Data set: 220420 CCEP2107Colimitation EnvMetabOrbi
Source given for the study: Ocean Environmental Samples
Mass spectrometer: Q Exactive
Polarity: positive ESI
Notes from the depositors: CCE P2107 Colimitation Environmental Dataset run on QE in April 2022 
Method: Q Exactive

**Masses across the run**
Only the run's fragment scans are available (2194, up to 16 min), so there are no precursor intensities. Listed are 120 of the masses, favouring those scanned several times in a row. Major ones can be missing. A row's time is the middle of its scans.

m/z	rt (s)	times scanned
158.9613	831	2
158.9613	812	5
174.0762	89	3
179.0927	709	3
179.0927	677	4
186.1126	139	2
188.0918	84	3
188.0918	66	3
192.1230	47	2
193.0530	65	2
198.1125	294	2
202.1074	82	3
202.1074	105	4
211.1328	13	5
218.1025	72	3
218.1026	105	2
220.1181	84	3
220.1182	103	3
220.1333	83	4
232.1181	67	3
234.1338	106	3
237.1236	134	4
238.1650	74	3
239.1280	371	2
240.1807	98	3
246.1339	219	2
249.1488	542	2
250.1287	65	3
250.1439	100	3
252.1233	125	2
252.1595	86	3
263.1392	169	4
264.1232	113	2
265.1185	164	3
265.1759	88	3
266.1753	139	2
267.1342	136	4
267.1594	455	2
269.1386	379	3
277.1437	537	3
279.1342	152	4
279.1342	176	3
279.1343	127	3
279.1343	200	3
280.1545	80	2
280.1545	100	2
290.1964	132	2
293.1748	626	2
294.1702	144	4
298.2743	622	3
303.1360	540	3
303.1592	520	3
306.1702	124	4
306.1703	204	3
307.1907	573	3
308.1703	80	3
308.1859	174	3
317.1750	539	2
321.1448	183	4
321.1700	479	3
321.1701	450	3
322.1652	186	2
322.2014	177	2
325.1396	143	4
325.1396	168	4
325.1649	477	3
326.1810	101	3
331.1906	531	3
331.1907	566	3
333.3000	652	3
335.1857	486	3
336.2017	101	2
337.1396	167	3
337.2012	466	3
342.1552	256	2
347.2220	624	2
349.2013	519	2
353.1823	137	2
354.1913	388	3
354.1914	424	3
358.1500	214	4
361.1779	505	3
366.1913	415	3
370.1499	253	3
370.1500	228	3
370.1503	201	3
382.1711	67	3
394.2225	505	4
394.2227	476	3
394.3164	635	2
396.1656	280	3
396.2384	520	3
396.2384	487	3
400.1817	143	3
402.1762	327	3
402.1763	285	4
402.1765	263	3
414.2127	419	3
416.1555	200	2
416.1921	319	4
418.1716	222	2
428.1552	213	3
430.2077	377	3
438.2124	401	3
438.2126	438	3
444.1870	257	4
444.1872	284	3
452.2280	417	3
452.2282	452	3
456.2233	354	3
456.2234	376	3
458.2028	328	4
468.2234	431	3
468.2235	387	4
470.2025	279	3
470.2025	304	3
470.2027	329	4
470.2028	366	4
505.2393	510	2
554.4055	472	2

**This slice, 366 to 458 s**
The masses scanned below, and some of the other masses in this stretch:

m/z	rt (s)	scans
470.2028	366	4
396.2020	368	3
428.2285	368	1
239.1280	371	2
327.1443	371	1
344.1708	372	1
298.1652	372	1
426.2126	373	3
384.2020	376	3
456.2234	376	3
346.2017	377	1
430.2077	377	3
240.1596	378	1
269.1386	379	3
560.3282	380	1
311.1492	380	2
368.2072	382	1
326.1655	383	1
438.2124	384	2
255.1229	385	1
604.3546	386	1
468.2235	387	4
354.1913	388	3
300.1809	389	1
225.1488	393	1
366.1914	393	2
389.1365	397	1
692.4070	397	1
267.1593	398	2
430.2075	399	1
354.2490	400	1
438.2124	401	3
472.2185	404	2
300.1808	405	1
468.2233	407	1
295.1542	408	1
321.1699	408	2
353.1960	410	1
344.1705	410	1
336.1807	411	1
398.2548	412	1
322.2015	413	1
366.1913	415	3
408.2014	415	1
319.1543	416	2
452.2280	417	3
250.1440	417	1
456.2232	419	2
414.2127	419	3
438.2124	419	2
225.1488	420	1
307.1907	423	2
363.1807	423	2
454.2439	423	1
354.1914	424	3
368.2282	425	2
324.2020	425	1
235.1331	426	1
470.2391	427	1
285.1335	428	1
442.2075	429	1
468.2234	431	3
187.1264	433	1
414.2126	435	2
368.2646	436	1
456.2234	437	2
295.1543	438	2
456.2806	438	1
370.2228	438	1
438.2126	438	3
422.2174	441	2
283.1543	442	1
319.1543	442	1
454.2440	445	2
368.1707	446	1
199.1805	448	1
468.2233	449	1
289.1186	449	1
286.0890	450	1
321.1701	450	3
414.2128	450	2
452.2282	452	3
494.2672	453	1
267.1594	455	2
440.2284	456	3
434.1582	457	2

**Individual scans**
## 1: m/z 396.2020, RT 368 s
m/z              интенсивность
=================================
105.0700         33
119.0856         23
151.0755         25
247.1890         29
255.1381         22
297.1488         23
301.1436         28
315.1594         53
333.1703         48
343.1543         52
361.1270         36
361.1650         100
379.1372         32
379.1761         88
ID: Ion C20H30NO7+, likely [M+NH4]+ of C20H26O7; structure open. Estimated probability 0.96.
Fragment ions: 379.1761 = C20H27O7+ (NH3 lost); 361.1650 = C20H25O6+ (H2O + NH3 lost); 343.1543 = C20H23O5+ (2 H2O + NH3 lost); 333.1703 = C19H25O5+ (CH5NO2 lost); 315.1594 = C19H23O4+; 301.1436 = C18H21O4+; 297.1488 = C19H21O3+; 255.1381 = C17H19O2+; 151.0755 = C9H11O2+; 119.0856 = C9H11+; 105.0700 = C8H9+

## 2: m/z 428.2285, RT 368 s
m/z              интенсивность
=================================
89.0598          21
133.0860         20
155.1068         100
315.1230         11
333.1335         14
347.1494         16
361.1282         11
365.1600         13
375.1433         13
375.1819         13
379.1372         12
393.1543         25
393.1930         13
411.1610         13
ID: Ion C21H34NO8+, likely [M+NH4]+ of C21H30O8; structure open. Estimated probability 0.96.
Fragment ions: 375.1819 = C21H27O6+ (2 H2O + NH3 lost); 365.1600 = C19H25O7+; 347.1494 = C19H23O6+; 333.1335 = C18H21O6+; 315.1230 = C18H19O5+; 155.1068 = C9H15O2+; 133.0860 = C6H13O3+; 89.0598 = C4H9O2+

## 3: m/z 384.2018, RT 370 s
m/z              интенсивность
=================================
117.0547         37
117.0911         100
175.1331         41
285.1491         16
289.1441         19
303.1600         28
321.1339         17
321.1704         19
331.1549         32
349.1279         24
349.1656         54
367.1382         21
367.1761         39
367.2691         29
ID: Ion C19H30NO7+, likely [M+NH4]+ of C19H26O7; structure open. Estimated probability 0.98.
Fragment ions: 367.1761 = C19H27O7+ (NH3 lost); 349.1656 = C19H25O6+ (H2O + NH3 lost); 331.1549 = C19H23O5+ (2 H2O + NH3 lost); 321.1704 = C18H25O5+ (CH5NO2 lost); 321.1339 = C17H21O6+; 303.1600 = C18H23O4+; 289.1441 = C17H21O4+; 285.1491 = C18H21O3+; 175.1331 = C9H19O3+; 117.0911 = C6H13O2+; 117.0547 = C5H9O3+

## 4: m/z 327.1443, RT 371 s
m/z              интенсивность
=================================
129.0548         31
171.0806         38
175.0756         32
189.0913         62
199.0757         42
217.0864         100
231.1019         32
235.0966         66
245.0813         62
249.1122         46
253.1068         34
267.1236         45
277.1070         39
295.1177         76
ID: Ion formula C16H23O7+; adduct and structure open. Estimated probability 1.00.
Fragment ions: 295.1177 = C15H19O6+ (CH4O lost); 277.1070 = C15H17O5+; 267.1236 = C14H19O5+ (C2H4O2 lost); 253.1068 = C13H17O5+ (C3H6O2 lost); 249.1122 = C14H17O4+ (C2H6O3 lost); 245.0813 = C14H13O4+; 235.0966 = C13H15O4+ (C3H8O3 lost); 231.1019 = C14H15O3+; 217.0864 = C13H13O3+; 199.0757 = C13H11O2+; 189.0913 = C12H13O2+; 175.0756 = C11H11O2+; 171.0806 = C12H11O+; 129.0548 = C6H9O3+

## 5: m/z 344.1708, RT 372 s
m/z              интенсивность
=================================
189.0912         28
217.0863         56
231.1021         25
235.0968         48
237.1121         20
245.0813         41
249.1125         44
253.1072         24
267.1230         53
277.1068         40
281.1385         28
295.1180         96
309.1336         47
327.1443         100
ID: Ion C16H26NO7+, likely [M+NH4]+ of C16H22O7; structure open. Estimated probability 1.00.
Fragment ions: 327.1443 = C16H23O7+ (NH3 lost); 309.1336 = C16H21O6+ (H2O + NH3 lost); 295.1180 = C15H19O6+; 281.1385 = C15H21O5+ (CH5NO2 lost); 277.1068 = C15H17O5+; 267.1230 = C14H19O5+ (C2H7NO2 lost); 253.1072 = C13H17O5+ (C3H9NO2 lost); 249.1125 = C14H17O4+; 245.0813 = C14H13O4+; 237.1121 = C13H17O4+; 235.0968 = C13H15O4+; 231.1021 = C14H15O3+; 217.0863 = C13H13O3+; 189.0912 = C12H13O2+

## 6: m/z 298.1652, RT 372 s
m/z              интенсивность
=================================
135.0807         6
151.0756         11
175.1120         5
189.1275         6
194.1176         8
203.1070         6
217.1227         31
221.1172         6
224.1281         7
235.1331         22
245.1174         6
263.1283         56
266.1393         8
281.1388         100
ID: Ion C15H24NO5+, likely [M+NH4]+ of C15H20O5; structure open. Estimated probability 0.98.
Fragment ions: 281.1388 = C15H21O5+ (NH3 lost); 266.1393 = C14H20NO4+ (CH4O lost); 263.1283 = C15H19O4+ (H2O + NH3 lost); 245.1174 = C15H17O3+ (2 H2O + NH3 lost); 235.1331 = C14H19O3+ (CH5NO2 lost); 224.1281 = C12H18NO3+ (C3H6O2 lost); 221.1172 = C13H17O3+ (C2H7NO2 lost); 217.1227 = C14H17O2+; 203.1070 = C13H15O2+; 194.1176 = C11H16NO2+; 189.1275 = C13H17O+; 175.1120 = C12H15O+; 151.0756 = C9H11O2+; 135.0807 = C9H11O+

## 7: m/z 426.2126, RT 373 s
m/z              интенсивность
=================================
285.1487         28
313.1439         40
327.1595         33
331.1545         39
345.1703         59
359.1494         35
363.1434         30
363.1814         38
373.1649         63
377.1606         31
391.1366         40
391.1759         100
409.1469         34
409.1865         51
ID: Ion C21H32NO8+, likely [M+NH4]+ of C21H28O8; structure open. Estimated probability 0.97.
Fragment ions: 409.1865 = C21H29O8+ (NH3 lost); 391.1759 = C21H27O7+ (H2O + NH3 lost); 377.1606 = C20H25O7+; 373.1649 = C21H25O6+ (2 H2O + NH3 lost); 363.1814 = C20H27O6+ (CH5NO2 lost); 363.1434 = C19H23O7+; 359.1494 = C20H23O6+; 345.1703 = C20H25O5+; 331.1545 = C19H23O5+; 327.1595 = C20H23O4+; 313.1439 = C19H21O4+; 285.1487 = C18H21O3+

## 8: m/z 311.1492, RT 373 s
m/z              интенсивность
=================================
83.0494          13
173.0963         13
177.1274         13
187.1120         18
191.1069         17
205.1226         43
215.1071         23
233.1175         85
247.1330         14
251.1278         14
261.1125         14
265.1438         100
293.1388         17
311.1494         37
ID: Ion C16H23O6+, likely [M+H]+ of C16H22O6; structure open. Estimated probability 0.97.
Fragment ions: 311.1494 = C16H23O6+ precursor; 293.1388 = C16H21O5+ (H2O lost); 265.1438 = C15H21O4+ (CH2O2 lost); 261.1125 = C15H17O4+; 251.1278 = C14H19O4+ (C2H4O2 lost); 247.1330 = C15H19O3+ (CH2O2 + H2O lost); 233.1175 = C14H17O3+ (C2H6O3 lost); 215.1071 = C14H15O2+; 205.1226 = C13H17O2+; 191.1069 = C12H15O2+; 187.1120 = C13H15O+; 177.1274 = C12H17O+; 173.0963 = C12H13O+; 83.0494 = C5H7O+

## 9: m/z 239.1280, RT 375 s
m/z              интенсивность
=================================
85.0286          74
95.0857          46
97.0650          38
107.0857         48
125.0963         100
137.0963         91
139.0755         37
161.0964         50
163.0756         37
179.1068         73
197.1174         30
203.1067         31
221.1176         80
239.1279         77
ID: Ion C13H19O4+, likely [M+H]+ of C13H18O4; structure open. Estimated probability 0.96.
Fragment ions: 239.1279 = C13H19O4+ precursor; 221.1176 = C13H17O3+ (H2O lost); 203.1067 = C13H15O2+ (2 H2O lost); 197.1174 = C11H17O3+ (C2H2O lost); 179.1068 = C11H15O2+ (C2H4O2 lost); 163.0756 = C10H11O2+ (C3H8O2 lost); 161.0964 = C11H13O+ (C2H6O3 lost); 139.0755 = C8H11O2+; 137.0963 = C9H13O+; 125.0963 = C8H13O+; 107.0857 = C8H11+; 97.0650 = C6H9O+; 95.0857 = C7H11+; 85.0286 = C4H5O2+

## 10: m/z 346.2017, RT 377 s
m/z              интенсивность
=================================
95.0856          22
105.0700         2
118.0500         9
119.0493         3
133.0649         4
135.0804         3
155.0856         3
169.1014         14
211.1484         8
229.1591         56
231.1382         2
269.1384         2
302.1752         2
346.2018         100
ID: Ion formula C20H28NO4+; adduct and structure open. Estimated probability 1.00.
Fragment ions: 346.2018 = C20H28NO4+ precursor; 302.1752 = C18H24NO3+ (C2H4O lost); 231.1382 = C15H19O2+; 229.1591 = C16H21O+; 211.1484 = C16H19+; 169.1014 = C13H13+; 155.0856 = C12H11+; 135.0804 = C9H11O+; 133.0649 = C9H9O+; 119.0493 = C8H7O+; 118.0500 = C4H8NO3+; 105.0700 = C8H9+; 95.0856 = C7H11+

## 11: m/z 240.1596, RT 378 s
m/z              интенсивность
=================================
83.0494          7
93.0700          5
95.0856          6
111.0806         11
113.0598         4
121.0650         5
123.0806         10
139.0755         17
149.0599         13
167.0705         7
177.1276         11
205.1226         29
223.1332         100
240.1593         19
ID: Ion formula C13H22NO3+; adduct and structure open. Estimated probability 1.00.
Fragment ions: 240.1593 = C13H22NO3+ precursor; 223.1332 = C13H19O3+ (NH3 lost); 205.1226 = C13H17O2+ (H2O + NH3 lost); 177.1276 = C12H17O+ (CH5NO2 lost); 167.0705 = C9H11O3+ (C4H11N lost); 139.0755 = C8H11O2+; 123.0806 = C8H11O+; 121.0650 = C8H9O+; 113.0598 = C6H9O2+; 111.0806 = C7H11O+; 95.0856 = C7H11+; 93.0700 = C7H9+; 83.0494 = C5H7O+

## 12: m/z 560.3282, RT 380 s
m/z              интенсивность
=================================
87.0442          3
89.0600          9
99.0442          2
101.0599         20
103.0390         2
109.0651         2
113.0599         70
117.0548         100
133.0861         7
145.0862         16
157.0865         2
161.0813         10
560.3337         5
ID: Ion C24H50NO13+, likely [M+NH4]+ of C24H46O13; structure open. Estimated probability 0.98.
Structure candidates for C24H46O13 [M+NH4]+, most likely first: 37% CCOC(=O)CCOCCOCCOCCOCCOCCOCCOCCOCCOCC(=O)OC; 13% COC(=O)CCOCCOCCOCCOCCOCCOCCOCCOCCOCCC(=O)OC; 8% CCOC(=O)CCOCCOCCOCCOCCOCCOCCOCCOCCOCCC(=O)O; 42% not listed
Fragment ions: 560.3337 = C24H50NO13+ precursor; 161.0813 = C7H13O4+; 145.0862 = C7H13O3+; 133.0861 = C6H13O3+; 117.0548 = C5H9O3+; 113.0599 = C6H9O2+; 101.0599 = C5H9O2+; 89.0600 = C4H9O2+

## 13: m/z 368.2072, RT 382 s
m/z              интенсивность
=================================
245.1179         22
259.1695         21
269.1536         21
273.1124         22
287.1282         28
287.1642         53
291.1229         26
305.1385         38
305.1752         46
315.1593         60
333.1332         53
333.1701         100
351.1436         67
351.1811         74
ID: Ion C19H30NO6+, likely [M+NH4]+ of C19H26O6; structure open. Estimated probability 0.97.
Fragment ions: 351.1811 = C19H27O6+ (NH3 lost); 333.1701 = C19H25O5+ (H2O + NH3 lost); 315.1593 = C19H23O4+ (2 H2O + NH3 lost); 305.1752 = C18H25O4+ (CH5NO2 lost); 305.1385 = C17H21O5+; 291.1229 = C16H19O5+; 287.1642 = C18H23O3+; 287.1282 = C17H19O4+; 273.1124 = C16H17O4+; 269.1536 = C18H21O2+; 259.1695 = C17H23O2+

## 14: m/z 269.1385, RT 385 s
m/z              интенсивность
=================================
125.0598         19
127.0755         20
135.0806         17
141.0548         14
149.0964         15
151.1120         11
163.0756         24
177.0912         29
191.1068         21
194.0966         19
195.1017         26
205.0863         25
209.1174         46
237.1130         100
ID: Ion C14H21O5+, likely [M+H]+ of C14H20O5; structure open. Estimated probability 0.93.
Fragment ions: 237.1130 = C13H17O4+ (CH4O lost); 209.1174 = C12H17O3+ (C2H4O2 lost); 205.0863 = C12H13O3+; 195.1017 = C11H15O3+ (C3H6O2 lost); 191.1068 = C12H15O2+ (C2H6O3 lost); 177.0912 = C11H13O2+ (C3H8O3 lost); 163.0756 = C10H11O2+; 151.1120 = C10H15O+; 149.0964 = C10H13O+; 141.0548 = C7H9O3+; 135.0806 = C9H11O+; 127.0755 = C7H11O2+; 125.0598 = C7H9O2+

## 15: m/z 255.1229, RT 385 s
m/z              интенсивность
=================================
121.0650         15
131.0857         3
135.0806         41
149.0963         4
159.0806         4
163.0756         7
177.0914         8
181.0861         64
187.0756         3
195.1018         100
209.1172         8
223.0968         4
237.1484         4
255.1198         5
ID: Ion C13H19O5+, likely [M+H]+ of C13H18O5; structure open. Estimated probability 0.93.
Fragment ions: 209.1172 = C12H17O3+ (CH2O2 lost); 195.1018 = C11H15O3+ (C2H4O2 lost); 181.0861 = C10H13O3+ (C3H6O2 lost); 177.0914 = C11H13O2+ (C2H6O3 lost); 163.0756 = C10H11O2+ (C3H8O3 lost); 135.0806 = C9H11O+; 121.0650 = C8H9O+

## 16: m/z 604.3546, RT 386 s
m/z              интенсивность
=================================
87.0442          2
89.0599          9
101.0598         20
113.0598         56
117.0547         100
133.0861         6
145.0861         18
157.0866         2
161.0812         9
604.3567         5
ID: Ion C26H54NO14+, likely [M+NH4]+ of C26H50O14; structure open. Estimated probability 0.93.
Structure candidates for C26H50O14 [M+NH4]+, most likely first: 12% COC(=O)CCOCCOCCOCCOCCOCCOCCOCCOCCOCCOCCC(=O)OC; 9% CCOC(=O)CCOCCOCCOCCOCCOCCOCCOCCOCCOCCOCC(=O)OC; 3% COC(=O)COCCOCCOCCOCCOCCOCCOCCOCCOCCOCCOCC1CO1 (in silico); 76% not listed
Fragment ions: 604.3567 = C26H54NO14+ precursor; 161.0812 = C7H13O4+; 145.0861 = C7H13O3+; 133.0861 = C6H13O3+; 117.0547 = C5H9O3+; 113.0598 = C6H9O2+; 101.0598 = C5H9O2+; 89.0599 = C4H9O2+

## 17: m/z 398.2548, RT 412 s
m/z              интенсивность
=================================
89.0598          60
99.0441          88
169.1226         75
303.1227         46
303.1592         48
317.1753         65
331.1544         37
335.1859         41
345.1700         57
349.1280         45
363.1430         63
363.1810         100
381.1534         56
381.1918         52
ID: Tentative composition C21H36NO6+. Another ion of the same compound would help confirm this. Much of the strong signal is not assigned to this ion.

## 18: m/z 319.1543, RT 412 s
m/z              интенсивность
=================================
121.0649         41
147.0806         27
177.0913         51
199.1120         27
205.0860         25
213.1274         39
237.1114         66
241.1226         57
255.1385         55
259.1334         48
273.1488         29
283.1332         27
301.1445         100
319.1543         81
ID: Ion C18H23O5+, likely [M+H]+ of C18H22O5; structure open. Estimated probability 0.86.
Fragment ions: 319.1543 = C18H23O5+ precursor; 301.1445 = C18H21O4+ (H2O lost); 283.1332 = C18H19O3+ (2 H2O lost); 273.1488 = C17H21O3+ (CH2O2 lost); 259.1334 = C16H19O3+ (C2H4O2 lost); 255.1385 = C17H19O2+ (CH2O2 + H2O lost); 241.1226 = C16H17O2+ (C2H6O3 lost); 237.1114 = C13H17O4+ (C5H6O lost); 213.1274 = C15H17O+; 205.0860 = C12H13O3+; 199.1120 = C14H15O+; 177.0913 = C11H13O2+; 147.0806 = C10H11O+; 121.0649 = C8H9O+

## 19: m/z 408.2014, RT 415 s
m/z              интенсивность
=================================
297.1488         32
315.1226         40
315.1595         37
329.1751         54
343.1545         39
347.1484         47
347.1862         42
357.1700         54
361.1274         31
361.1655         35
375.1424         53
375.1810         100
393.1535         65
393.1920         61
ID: Likely metal adduct ion. Estimated probability 0.80.

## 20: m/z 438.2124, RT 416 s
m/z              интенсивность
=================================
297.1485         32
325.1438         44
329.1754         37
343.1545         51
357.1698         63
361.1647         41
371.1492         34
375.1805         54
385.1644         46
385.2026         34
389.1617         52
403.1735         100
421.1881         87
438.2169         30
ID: Ion C22H32NO8+, likely [M+NH4]+ of C22H28O8; structure open. Estimated probability 0.96.
Fragment ions: 438.2169 = C22H32NO8+ precursor; 385.1644 = C22H25O6+ (2 H2O + NH3 lost); 375.1805 = C21H27O6+ (CH5NO2 lost); 371.1492 = C21H23O6+; 361.1647 = C20H25O6+ (C2H7NO2 lost); 357.1698 = C21H25O5+; 343.1545 = C20H23O5+; 329.1754 = C20H25O4+; 325.1438 = C20H21O4+; 297.1485 = C19H21O3+

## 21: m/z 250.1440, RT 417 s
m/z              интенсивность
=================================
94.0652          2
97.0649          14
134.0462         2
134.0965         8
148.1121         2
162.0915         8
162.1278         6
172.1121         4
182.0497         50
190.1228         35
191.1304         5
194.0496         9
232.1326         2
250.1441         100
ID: Ion formula C14H20NO3+; adduct and structure open. Estimated probability 1.00.
Fragment ions: 250.1441 = C14H20NO3+ precursor; 190.1228 = C12H16NO+ (C2H4O2 lost); 172.1121 = C12H14N+ (C2H6O3 lost); 162.1278 = C11H16N+ (C3H4O3 lost); 162.0915 = C10H12NO+ (C4H8O2 lost); 134.0965 = C9H12N+; 97.0649 = C6H9O+; 94.0652 = C6H8N+

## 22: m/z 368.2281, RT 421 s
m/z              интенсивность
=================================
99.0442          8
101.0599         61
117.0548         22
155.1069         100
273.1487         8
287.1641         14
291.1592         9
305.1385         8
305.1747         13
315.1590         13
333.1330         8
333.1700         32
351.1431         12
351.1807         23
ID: Ion C16H34NO8+, likely [M+NH4]+ of C16H30O8; structure open. Estimated probability 0.87.
Fragment ions: 155.1069 = C9H15O2+; 117.0548 = C5H9O3+; 101.0599 = C5H9O2+; 99.0442 = C5H7O2+

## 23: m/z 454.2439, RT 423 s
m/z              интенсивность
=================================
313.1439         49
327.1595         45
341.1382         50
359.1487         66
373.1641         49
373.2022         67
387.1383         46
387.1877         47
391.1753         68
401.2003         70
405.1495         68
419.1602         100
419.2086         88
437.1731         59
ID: Ion C23H36NO8+, likely [M+NH4]+ of C23H32O8; structure open.

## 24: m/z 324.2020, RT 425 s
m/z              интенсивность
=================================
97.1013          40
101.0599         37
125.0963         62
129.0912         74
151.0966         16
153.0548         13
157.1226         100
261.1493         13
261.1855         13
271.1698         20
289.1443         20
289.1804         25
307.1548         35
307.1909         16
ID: Ion C14H30NO7+, likely [M+NH4]+ of C14H26O7; structure open. Estimated probability 0.89.
Fragment ions: 157.1226 = C9H17O2+; 153.0548 = C8H9O3+; 151.0966 = C6H15O4+; 129.0912 = C7H13O2+; 125.0963 = C8H13O+; 101.0599 = C5H9O2+; 97.1013 = C7H13+

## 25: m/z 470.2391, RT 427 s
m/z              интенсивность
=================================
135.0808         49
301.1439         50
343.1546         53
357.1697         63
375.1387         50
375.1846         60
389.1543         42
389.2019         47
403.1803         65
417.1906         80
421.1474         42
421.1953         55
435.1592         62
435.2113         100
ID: Ion C23H36NO9+, likely [M+NH4]+ of C23H32O9; structure open. Estimated probability 0.97.
Fragment ions: 417.1906 = C23H29O7+ (2 H2O + NH3 lost); 357.1697 = C21H25O5+; 343.1546 = C20H23O5+; 135.0808 = C9H11O+

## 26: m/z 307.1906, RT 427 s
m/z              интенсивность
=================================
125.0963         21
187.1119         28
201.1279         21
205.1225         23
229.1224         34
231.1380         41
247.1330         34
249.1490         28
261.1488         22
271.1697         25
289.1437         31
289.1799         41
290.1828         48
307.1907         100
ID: Ion C18H27O4+, likely [M+H]+ of C18H26O4; structure open. Estimated probability 0.71.
Structure candidates for C18H26O4 [M+H]+, most likely first: 8% CC(C=CC1(O)C(C)=C(C(C)C)C(=O)CC1(C)C)=CC(=O)O; 4% Libertalide N, CC1CCC2C(C1)CC1OCC(=CC=O)C(=O)C2(C)C1(C)O; 88% not listed
Fragment ions: 307.1907 = C18H27O4+ precursor; 289.1799 = C18H25O3+ (H2O lost); 271.1697 = C18H23O2+ (2 H2O lost); 261.1488 = C16H21O3+ (C2H6O lost); 249.1490 = C15H21O3+ (C3H6O lost); 247.1330 = C15H19O3+ (C3H8O lost); 231.1380 = C15H19O2+ (C3H8O2 lost); 229.1224 = C15H17O2+; 205.1225 = C13H17O2+; 201.1279 = C14H17O+; 187.1119 = C13H15O+; 125.0963 = C8H13O+

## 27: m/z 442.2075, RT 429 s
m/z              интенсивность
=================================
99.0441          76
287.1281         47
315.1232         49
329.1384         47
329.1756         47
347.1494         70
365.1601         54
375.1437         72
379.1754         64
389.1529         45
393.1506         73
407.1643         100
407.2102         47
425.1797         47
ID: Ion C21H32NO9+, likely [M+NH4]+ of C21H28O9; structure open. Estimated probability 0.96.
Fragment ions: 425.1797 = C21H29O9+ (NH3 lost); 379.1754 = C20H27O7+ (CH5NO2 lost); 375.1437 = C20H23O7+; 365.1601 = C19H25O7+ (C2H7NO2 lost); 347.1494 = C19H23O6+; 329.1756 = C20H25O4+; 329.1384 = C19H21O5+; 315.1232 = C18H19O5+; 99.0441 = C5H7O2+

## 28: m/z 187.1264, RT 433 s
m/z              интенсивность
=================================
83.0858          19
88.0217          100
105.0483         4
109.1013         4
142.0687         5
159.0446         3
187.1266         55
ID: [M+H]+ of C9H18N2S, probably 3-cyclohexyl-1,1-dimethylthiourea, CN(C)C(=S)NC1CCCCC1. Estimated probability 0.75.
Structure candidates for C9H18N2S [M+H]+, most likely first: 75% 3-cyclohexyl-1,1-dimethylthiourea, CN(C)C(=S)NC1CCCCC1; 25% not listed
Fragment ions: 187.1266 = C9H19N2S+ precursor; 142.0687 = C7H12NS+ (C2H7N lost); 109.1013 = C8H13+ (CH6N2S lost); 88.0217 = C3H6NS+ (C6H13N lost); 83.0858 = C6H11+

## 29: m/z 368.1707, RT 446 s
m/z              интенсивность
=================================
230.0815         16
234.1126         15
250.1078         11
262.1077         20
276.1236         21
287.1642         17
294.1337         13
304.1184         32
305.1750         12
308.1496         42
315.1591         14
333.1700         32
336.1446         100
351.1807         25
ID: Ion C18H26NO7+, likely [M+H]+ of C18H25NO7; structure open. Estimated probability 0.87.
Fragment ions: 336.1446 = C17H22NO6+ (CH4O lost); 308.1496 = C16H22NO5+ (C2H4O2 lost); 304.1184 = C16H18NO5+; 294.1337 = C15H20NO5+ (C3H6O2 lost); 276.1236 = C15H18NO4+ (C3H8O3 lost); 262.1077 = C14H16NO4+; 250.1078 = C13H16NO4+; 234.1126 = C13H16NO3+

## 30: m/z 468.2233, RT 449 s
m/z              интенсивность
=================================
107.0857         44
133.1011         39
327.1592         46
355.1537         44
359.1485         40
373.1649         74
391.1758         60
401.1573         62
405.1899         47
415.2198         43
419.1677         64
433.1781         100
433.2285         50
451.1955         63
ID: Ion formula C23H34NO9+; adduct and structure open. Estimated probability 1.00.
Fragment ions: 451.1955 = C23H31O9+ (NH3 lost); 415.2198 = C20H33NO8+•; 405.1899 = C22H29O7+ (CH5NO2 lost); 391.1758 = C21H27O7+ (C2H7NO2 lost); 373.1649 = C21H25O6+; 359.1485 = C20H23O6+; 355.1537 = C21H23O5+; 327.1592 = C20H23O4+; 133.1011 = C10H13+; 107.0857 = C8H11+

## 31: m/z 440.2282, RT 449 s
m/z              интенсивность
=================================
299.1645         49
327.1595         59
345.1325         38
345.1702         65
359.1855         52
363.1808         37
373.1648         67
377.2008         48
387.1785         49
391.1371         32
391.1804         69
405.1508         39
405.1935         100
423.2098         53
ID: Ion C22H34NO8+, likely [M+NH4]+ of C22H30O8; structure open. Estimated probability 0.93.
Fragment ions: 373.1648 = C21H25O6+; 363.1808 = C20H27O6+ (C2H7NO2 lost); 359.1855 = C21H27O5+; 345.1702 = C20H25O5+; 345.1325 = C19H21O6+; 327.1595 = C20H23O4+; 299.1645 = C19H23O3+

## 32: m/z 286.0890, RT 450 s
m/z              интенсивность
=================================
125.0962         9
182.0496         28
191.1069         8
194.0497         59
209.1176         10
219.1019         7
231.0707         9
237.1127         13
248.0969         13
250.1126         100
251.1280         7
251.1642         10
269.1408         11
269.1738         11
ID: Losses from the precursor: HCl to 250.1126.

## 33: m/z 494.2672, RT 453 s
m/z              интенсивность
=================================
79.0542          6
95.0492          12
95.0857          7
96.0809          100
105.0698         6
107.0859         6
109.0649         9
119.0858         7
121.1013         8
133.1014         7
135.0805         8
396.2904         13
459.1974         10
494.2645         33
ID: Tentative formulas, best first: C26H41NO6P+, score 0.27. Losses from the precursor: H3PO4 to 396.2904. Low-mass fragments fit 135.0805 C9H11O+, 133.1014 C10H13+, 121.1013 C9H13+, 119.0858 C9H11+, 109.0649 C7H9O+, 107.0859 C8H11+, 105.0698 C8H9+, 96.0809 C6H10N+, 95.0857 C7H11+, 95.0492 C6H7O+, 79.0542 C6H7+.

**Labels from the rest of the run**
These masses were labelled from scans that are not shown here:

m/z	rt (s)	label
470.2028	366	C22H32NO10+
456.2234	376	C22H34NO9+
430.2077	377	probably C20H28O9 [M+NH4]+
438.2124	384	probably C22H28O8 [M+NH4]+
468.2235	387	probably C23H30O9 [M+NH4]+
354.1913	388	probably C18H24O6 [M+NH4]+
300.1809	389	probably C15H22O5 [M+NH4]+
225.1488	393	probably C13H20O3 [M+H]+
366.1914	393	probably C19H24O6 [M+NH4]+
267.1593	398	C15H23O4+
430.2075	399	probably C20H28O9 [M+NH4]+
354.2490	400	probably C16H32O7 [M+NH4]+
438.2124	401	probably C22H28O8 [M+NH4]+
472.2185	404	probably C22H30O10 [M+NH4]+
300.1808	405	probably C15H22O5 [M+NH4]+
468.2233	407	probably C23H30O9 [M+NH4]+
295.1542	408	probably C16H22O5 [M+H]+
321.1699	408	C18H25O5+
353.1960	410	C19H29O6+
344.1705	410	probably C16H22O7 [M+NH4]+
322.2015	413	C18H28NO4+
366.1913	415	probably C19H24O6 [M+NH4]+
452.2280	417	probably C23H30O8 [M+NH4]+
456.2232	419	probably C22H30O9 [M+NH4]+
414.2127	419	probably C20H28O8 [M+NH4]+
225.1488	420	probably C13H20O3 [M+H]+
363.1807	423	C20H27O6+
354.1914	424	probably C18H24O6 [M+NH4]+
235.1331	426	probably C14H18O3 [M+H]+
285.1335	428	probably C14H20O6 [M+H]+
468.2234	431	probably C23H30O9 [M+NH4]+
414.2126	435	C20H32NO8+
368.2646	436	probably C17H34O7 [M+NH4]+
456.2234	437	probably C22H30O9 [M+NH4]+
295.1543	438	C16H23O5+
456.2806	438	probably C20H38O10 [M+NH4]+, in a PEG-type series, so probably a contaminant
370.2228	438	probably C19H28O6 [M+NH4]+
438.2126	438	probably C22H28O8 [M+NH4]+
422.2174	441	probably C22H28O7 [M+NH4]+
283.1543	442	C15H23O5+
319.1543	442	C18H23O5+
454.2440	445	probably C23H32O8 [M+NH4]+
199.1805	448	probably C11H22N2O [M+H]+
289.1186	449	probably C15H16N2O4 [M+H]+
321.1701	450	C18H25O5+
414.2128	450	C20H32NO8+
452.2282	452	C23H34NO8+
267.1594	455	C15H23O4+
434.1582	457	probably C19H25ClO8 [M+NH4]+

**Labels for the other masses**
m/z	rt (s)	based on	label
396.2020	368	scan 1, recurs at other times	probably C20H26O7 [M+NH4]+ (perhaps background, or a peak's tail)
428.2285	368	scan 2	probably C21H30O8 [M+NH4]+
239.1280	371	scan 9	probably C13H18O4 [M+H]+
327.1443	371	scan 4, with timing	probably [M+H]+ of the molecule that gives 344.1708 (C16H22O7)
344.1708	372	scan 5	probably C16H22O7 [M+NH4]+
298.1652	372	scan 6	probably C15H20O5 [M+NH4]+
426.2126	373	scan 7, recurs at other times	probably C21H28O8 [M+NH4]+ (perhaps background, or a peak's tail)
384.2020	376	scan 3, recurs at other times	probably C19H26O7 [M+NH4]+ (perhaps background, or a peak's tail)
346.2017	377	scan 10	C20H28NO4+
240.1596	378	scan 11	C13H22NO3+
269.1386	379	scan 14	probably C14H20O5 [M+H]+
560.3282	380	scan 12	probably C24H46O13 [M+NH4]+
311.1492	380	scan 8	probably C16H22O6 [M+H]+
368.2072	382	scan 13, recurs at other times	probably C19H26O6 [M+NH4]+ (perhaps background, or a peak's tail)
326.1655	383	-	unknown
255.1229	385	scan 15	probably C13H18O5 [M+H]+
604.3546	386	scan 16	probably C26H50O14 [M+NH4]+
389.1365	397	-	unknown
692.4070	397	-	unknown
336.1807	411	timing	probably [M+NH4]+ of the molecule that gives 319.1543 (C18H22O5)
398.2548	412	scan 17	tentatively C21H36NO6+ (the spectrum may be mixed)
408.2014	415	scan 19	probably a metal adduct ion
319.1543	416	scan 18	probably C18H22O5 [M+H]+
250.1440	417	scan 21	C14H20NO3+
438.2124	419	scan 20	probably C22H28O8 [M+NH4]+
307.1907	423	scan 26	probably C18H26O4 [M+H]+
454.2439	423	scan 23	probably C23H32O8 [M+NH4]+
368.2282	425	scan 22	probably C16H30O8 [M+NH4]+, in a PEG-type series, so probably a contaminant
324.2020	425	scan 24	probably C14H26O7 [M+NH4]+, in a PEG-type series, so probably a contaminant
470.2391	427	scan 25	probably C23H32O9 [M+NH4]+
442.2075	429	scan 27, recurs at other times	probably C21H28O9 [M+NH4]+ (perhaps background, or a peak's tail)
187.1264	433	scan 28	likely 3-cyclohexyl-1,1-dimethylthiourea, C9H18N2S [M+H]+
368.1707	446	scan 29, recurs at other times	probably C18H25NO7 [M+H]+ (perhaps background, or a peak's tail)
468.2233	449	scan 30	C23H34NO9+
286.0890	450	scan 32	unknown
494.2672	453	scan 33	unknown
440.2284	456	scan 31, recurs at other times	probably C22H30O8 [M+NH4]+ (perhaps background, or a peak's tail)

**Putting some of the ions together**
- At 372 s, 2 masses probably come from one molecule, C16H22O7: 344.1708 [M+NH4]+ and 327.1443 [M+H]+.
- At 416 s, 2 masses probably come from one molecule, C18H22O5: 319.1543 [M+H]+ and 336.1807 [M+NH4]+.